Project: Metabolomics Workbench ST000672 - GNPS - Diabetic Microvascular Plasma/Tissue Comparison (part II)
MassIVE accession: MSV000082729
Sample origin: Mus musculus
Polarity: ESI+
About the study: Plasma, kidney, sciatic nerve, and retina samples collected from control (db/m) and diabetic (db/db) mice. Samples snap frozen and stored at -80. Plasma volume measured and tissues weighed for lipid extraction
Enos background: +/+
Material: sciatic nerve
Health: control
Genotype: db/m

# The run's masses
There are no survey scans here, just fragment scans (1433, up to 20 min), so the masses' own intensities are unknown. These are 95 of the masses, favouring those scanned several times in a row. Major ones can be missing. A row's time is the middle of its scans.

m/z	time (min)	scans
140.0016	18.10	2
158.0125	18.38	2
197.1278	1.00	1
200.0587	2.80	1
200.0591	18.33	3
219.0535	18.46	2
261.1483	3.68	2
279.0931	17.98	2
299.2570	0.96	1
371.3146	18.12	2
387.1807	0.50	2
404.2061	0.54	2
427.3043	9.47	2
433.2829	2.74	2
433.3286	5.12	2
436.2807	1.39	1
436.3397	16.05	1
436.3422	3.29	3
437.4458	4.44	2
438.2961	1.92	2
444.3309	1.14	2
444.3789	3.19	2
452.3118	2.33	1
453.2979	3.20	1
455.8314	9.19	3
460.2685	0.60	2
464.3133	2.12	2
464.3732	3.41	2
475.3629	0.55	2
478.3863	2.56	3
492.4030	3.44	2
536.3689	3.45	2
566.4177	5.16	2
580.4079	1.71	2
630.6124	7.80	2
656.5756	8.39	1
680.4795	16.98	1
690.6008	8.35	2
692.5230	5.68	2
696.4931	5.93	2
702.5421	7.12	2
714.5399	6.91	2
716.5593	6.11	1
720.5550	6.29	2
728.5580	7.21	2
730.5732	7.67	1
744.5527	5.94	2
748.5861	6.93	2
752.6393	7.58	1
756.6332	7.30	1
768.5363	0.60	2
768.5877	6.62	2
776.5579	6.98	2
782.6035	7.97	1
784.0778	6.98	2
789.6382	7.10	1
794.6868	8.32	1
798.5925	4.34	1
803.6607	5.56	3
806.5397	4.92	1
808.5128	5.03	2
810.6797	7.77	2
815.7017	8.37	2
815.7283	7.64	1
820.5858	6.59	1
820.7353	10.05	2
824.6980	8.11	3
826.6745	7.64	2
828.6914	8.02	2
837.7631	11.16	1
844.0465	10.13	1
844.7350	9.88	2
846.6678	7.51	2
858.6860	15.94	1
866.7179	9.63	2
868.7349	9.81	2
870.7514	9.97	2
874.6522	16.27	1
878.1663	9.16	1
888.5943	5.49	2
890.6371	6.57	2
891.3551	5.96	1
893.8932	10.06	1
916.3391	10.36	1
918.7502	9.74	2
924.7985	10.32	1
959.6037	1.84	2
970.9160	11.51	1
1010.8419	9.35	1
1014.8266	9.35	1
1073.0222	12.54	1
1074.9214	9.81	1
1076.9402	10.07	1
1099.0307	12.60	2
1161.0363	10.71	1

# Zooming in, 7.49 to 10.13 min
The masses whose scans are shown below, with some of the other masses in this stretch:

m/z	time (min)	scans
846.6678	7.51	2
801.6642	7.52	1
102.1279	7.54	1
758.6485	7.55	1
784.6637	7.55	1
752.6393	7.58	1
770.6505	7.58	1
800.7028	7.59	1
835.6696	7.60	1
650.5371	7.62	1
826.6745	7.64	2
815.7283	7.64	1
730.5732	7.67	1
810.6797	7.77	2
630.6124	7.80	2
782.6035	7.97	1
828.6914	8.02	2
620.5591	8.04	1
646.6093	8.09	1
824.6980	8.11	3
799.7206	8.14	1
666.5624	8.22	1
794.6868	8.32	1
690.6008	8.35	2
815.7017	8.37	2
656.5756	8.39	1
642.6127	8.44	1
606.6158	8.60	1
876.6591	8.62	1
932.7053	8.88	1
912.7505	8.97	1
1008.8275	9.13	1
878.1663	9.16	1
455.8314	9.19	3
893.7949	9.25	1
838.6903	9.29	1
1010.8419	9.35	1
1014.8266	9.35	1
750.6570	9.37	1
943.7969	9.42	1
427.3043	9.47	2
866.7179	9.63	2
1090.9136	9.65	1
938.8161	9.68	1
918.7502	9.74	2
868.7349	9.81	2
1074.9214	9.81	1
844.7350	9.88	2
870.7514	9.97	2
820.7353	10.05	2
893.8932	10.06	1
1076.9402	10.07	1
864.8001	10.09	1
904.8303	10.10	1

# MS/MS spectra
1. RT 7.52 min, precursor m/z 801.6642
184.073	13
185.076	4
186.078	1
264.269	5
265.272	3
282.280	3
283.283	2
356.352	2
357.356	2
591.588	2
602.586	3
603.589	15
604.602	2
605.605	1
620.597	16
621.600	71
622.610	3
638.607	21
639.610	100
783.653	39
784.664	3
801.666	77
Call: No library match. No confident formula. Losses from the precursor: H2O to 783.653, C6H10O5 to 639.610, C6H12O6 to 621.600.

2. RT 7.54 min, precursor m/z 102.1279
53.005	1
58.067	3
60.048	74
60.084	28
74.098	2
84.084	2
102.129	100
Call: Best ion formula, uncertain: C6H16N+.

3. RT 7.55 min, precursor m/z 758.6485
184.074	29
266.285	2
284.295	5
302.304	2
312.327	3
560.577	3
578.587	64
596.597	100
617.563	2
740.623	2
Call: Likely the lipid HexCer 38:0;O2 (C44H87NO8, [M+H]+). Estimated probability 0.85.
Peak formulas, by exact mass:
  284.295 C18H38NO+
  578.587 C38H76NO2+ (C6H12O6 lost)
  596.597 C38H78NO3+ (C6H10O5 lost)

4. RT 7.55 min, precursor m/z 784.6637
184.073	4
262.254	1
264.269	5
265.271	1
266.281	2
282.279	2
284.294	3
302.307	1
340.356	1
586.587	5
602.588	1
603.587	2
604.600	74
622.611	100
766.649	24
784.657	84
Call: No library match. No confident formula. Losses from the precursor: C6H10O5 to 622.611, C6H12O6 to 604.600.

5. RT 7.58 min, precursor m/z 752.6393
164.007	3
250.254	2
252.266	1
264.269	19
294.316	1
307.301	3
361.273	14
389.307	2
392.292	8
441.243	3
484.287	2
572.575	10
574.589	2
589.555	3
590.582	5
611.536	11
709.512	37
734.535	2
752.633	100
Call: Composition C45H86NO7+; not identified further. Another ion of the same compound would help confirm this.

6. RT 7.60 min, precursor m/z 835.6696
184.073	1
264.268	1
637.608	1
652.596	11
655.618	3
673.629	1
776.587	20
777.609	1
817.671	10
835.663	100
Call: Composition C47H93N2NaO6P+; not identified further.

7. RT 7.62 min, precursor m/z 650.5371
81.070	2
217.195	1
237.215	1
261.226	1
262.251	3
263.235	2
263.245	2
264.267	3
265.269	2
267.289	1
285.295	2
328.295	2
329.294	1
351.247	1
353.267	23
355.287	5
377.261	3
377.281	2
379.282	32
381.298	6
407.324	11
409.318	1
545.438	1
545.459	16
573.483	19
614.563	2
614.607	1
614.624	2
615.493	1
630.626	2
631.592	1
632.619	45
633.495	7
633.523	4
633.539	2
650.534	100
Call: Best ion formula, uncertain: C39H72NO6+. A better scan would help confirm this. Estimated probability 0.81.
Peak formulas, by exact mass:
  263.235 C18H31O+
  264.267 C18H34N+
  353.267 C21H37O4+
  355.287 C24H37NO+•
  379.282 C23H39O4+
  381.298 C23H41O4+
  650.534 precursor

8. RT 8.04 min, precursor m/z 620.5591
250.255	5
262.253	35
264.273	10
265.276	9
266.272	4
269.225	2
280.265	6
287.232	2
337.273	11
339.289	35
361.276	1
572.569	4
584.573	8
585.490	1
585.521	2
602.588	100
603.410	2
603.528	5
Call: Composition C39H74NO4+; not identified further.

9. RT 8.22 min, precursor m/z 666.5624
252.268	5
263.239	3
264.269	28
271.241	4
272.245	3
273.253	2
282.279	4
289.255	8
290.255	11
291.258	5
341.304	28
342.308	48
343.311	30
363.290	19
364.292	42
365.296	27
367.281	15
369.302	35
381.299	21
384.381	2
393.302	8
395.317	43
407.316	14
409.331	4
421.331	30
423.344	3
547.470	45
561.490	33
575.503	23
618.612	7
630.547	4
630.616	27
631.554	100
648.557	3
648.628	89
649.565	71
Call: Best ion formula, uncertain: C40H76NO6+. A better scan would help confirm this. Estimated probability 0.61.
Peak formulas, by exact mass:
  252.268 C17H34N+
  264.269 C18H34N+
  282.279 C18H36NO+
  341.304 C21H41O3+
  363.290 C23H39O3+
  369.302 C22H41O4+
  381.299 C23H41O4+
  393.302 C24H41O4+
  395.317 C24H43O4+
  407.316 C25H43O4+
  409.331 C25H45O4+
  421.331 C26H45O4+
  547.470 C35H63O4+ (C5H13NO2 lost)
  575.503 C37H67O4+ (C3H9NO2 lost)
  631.554 C40H73NO4+•
  649.565 C40H75NO5+•

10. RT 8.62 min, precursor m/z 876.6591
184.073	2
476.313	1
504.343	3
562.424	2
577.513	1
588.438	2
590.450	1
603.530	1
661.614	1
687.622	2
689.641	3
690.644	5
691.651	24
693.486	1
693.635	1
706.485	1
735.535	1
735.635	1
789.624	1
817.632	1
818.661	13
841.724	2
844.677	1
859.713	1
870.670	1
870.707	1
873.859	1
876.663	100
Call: Best ion formula, uncertain: C44H94NO15+. The call may need more than this one scan.

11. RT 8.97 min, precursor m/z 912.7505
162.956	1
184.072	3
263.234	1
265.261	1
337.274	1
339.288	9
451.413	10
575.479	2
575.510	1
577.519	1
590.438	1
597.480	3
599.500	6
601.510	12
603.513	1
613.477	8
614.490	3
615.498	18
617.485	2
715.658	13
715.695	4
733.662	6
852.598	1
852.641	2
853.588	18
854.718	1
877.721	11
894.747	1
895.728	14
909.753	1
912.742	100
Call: Best ion formula, uncertain: C57H100NO7+. What was isolated is the M+2 isotope of that ion. Estimated probability 0.74.

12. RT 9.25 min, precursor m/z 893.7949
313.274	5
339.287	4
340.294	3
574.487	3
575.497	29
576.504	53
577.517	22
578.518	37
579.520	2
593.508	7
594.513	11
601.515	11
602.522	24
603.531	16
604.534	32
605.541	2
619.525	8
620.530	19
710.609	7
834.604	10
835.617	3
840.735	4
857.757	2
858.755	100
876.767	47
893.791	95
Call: Composition C55H106NO7+; not identified further. What was isolated is the M+1 isotope of that ion.

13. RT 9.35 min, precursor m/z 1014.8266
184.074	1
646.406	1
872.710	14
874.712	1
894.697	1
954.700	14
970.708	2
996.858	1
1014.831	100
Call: Composition C60H113NNaO9+; not identified further. Another ion of the same compound would help confirm this.

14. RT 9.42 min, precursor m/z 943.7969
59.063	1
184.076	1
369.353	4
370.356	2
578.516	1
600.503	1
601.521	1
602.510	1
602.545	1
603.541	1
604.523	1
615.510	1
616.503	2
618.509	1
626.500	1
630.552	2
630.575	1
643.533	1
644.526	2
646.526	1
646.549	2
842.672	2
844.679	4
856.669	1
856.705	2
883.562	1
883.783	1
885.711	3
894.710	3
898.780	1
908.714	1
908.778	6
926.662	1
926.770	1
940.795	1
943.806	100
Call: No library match. No confident formula. Losses from the precursor: NH3 to 926.770, CH3NO to 898.780.

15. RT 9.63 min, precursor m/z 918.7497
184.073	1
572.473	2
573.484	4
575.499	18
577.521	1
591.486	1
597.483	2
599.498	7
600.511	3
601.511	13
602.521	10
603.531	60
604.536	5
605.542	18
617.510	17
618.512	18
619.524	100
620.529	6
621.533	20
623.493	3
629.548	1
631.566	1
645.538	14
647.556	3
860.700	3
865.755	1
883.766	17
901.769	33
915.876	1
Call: Best ion formula, uncertain: C59H98NO6+. What was isolated is the M+2 isotope of that ion.

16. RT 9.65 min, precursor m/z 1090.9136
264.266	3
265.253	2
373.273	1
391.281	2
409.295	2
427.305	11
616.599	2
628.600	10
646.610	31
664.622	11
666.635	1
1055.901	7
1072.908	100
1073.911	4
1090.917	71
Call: [M+H]+ of C66H123NO10; a weak lead is CCCCCCC=CCCCCCCCCCC(=O)OC1C(OCC(NC(=O)C(O)CCCCCCCCCCCCCCC=CCCCCCCCC)C(O)C=CCCCCCCCCCCC)OC(CO)C(O)C1O or something close to it. Estimated probability 0.53.
Peak formulas, by exact mass:
  427.305 C24H43O6+
  646.610 C42H80NO3+
  664.622 C42H82NO4+
  1072.908 C66H122NO9+ (H2O lost)
  1090.917 precursor

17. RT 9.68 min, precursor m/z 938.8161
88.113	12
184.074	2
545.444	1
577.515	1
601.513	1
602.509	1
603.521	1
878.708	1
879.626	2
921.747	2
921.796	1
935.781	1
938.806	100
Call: Composition C60H108NO6+; not identified further. A better scan would help confirm this.

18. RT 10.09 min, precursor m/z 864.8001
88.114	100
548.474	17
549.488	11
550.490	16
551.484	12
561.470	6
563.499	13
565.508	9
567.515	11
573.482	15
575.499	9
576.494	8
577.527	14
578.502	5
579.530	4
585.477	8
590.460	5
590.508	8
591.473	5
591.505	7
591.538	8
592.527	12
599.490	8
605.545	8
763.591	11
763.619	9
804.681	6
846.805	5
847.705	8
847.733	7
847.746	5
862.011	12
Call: Best ion formula, uncertain: C54H106NO6+.

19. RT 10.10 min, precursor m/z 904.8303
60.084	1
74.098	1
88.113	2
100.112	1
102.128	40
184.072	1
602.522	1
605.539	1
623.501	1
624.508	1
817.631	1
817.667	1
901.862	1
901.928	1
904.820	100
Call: Best ion formula, uncertain: C57H110NO6+. A better scan would help confirm this. Estimated probability 0.70.

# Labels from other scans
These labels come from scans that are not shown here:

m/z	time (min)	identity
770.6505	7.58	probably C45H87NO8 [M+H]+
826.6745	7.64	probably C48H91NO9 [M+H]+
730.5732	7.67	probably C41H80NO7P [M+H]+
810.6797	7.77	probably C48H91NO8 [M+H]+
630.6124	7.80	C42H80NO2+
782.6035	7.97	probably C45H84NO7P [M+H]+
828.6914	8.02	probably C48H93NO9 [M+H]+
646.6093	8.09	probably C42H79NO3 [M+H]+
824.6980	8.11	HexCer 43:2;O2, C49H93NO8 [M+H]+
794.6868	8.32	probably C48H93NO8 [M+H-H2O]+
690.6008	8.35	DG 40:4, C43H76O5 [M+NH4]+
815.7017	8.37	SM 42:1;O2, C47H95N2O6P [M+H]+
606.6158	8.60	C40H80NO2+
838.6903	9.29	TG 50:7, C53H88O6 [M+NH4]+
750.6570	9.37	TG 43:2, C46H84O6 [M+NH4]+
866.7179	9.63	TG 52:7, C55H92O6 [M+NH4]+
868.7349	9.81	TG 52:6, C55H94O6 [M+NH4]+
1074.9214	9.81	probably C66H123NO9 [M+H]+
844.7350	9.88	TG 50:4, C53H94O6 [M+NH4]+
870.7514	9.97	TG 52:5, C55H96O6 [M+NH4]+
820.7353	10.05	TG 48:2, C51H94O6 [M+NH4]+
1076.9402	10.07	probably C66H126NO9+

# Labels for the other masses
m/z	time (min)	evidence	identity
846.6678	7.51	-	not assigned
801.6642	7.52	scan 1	not assigned
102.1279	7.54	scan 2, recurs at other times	tentatively C6H16N+ (perhaps background, or a peak's tail)
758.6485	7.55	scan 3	likely HexCer 38:0;O2, C44H87NO8 [M+H]+
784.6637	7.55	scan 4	not assigned
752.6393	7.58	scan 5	probably C45H86NO7+
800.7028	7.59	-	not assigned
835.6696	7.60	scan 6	probably C47H93N2NaO6P+
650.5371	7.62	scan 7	tentatively C39H72NO6+
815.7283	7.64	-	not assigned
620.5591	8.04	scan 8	probably C39H74NO4+
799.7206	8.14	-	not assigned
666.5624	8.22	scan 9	tentatively C40H76NO6+
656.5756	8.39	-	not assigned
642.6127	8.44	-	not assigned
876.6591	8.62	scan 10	tentatively C44H94NO15+
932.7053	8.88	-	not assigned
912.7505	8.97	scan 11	perhaps an isotope peak of C57H100NO7+
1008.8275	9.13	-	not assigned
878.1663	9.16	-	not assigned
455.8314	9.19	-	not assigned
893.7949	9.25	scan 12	perhaps an isotope peak of C55H106NO7+
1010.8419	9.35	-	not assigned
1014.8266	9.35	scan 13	probably C60H113NNaO9+
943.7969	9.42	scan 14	not assigned
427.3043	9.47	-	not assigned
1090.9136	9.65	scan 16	tentatively CCCCCCC=CCCCCCCCCCC(=O)OC1C(OCC(NC(=O)C(O)CCCCCCCCCCCCCCC=CCCCCCCCC)C(O)C=CCCCCCCCCCCC)OC(CO)C(O)C1O or an isomer, C66H123NO10 [M+H]+
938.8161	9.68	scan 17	probably C60H108NO6+
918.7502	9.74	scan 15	perhaps an isotope peak of C59H98NO6+
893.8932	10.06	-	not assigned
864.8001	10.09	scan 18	tentatively C54H106NO6+
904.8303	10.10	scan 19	tentatively C57H110NO6+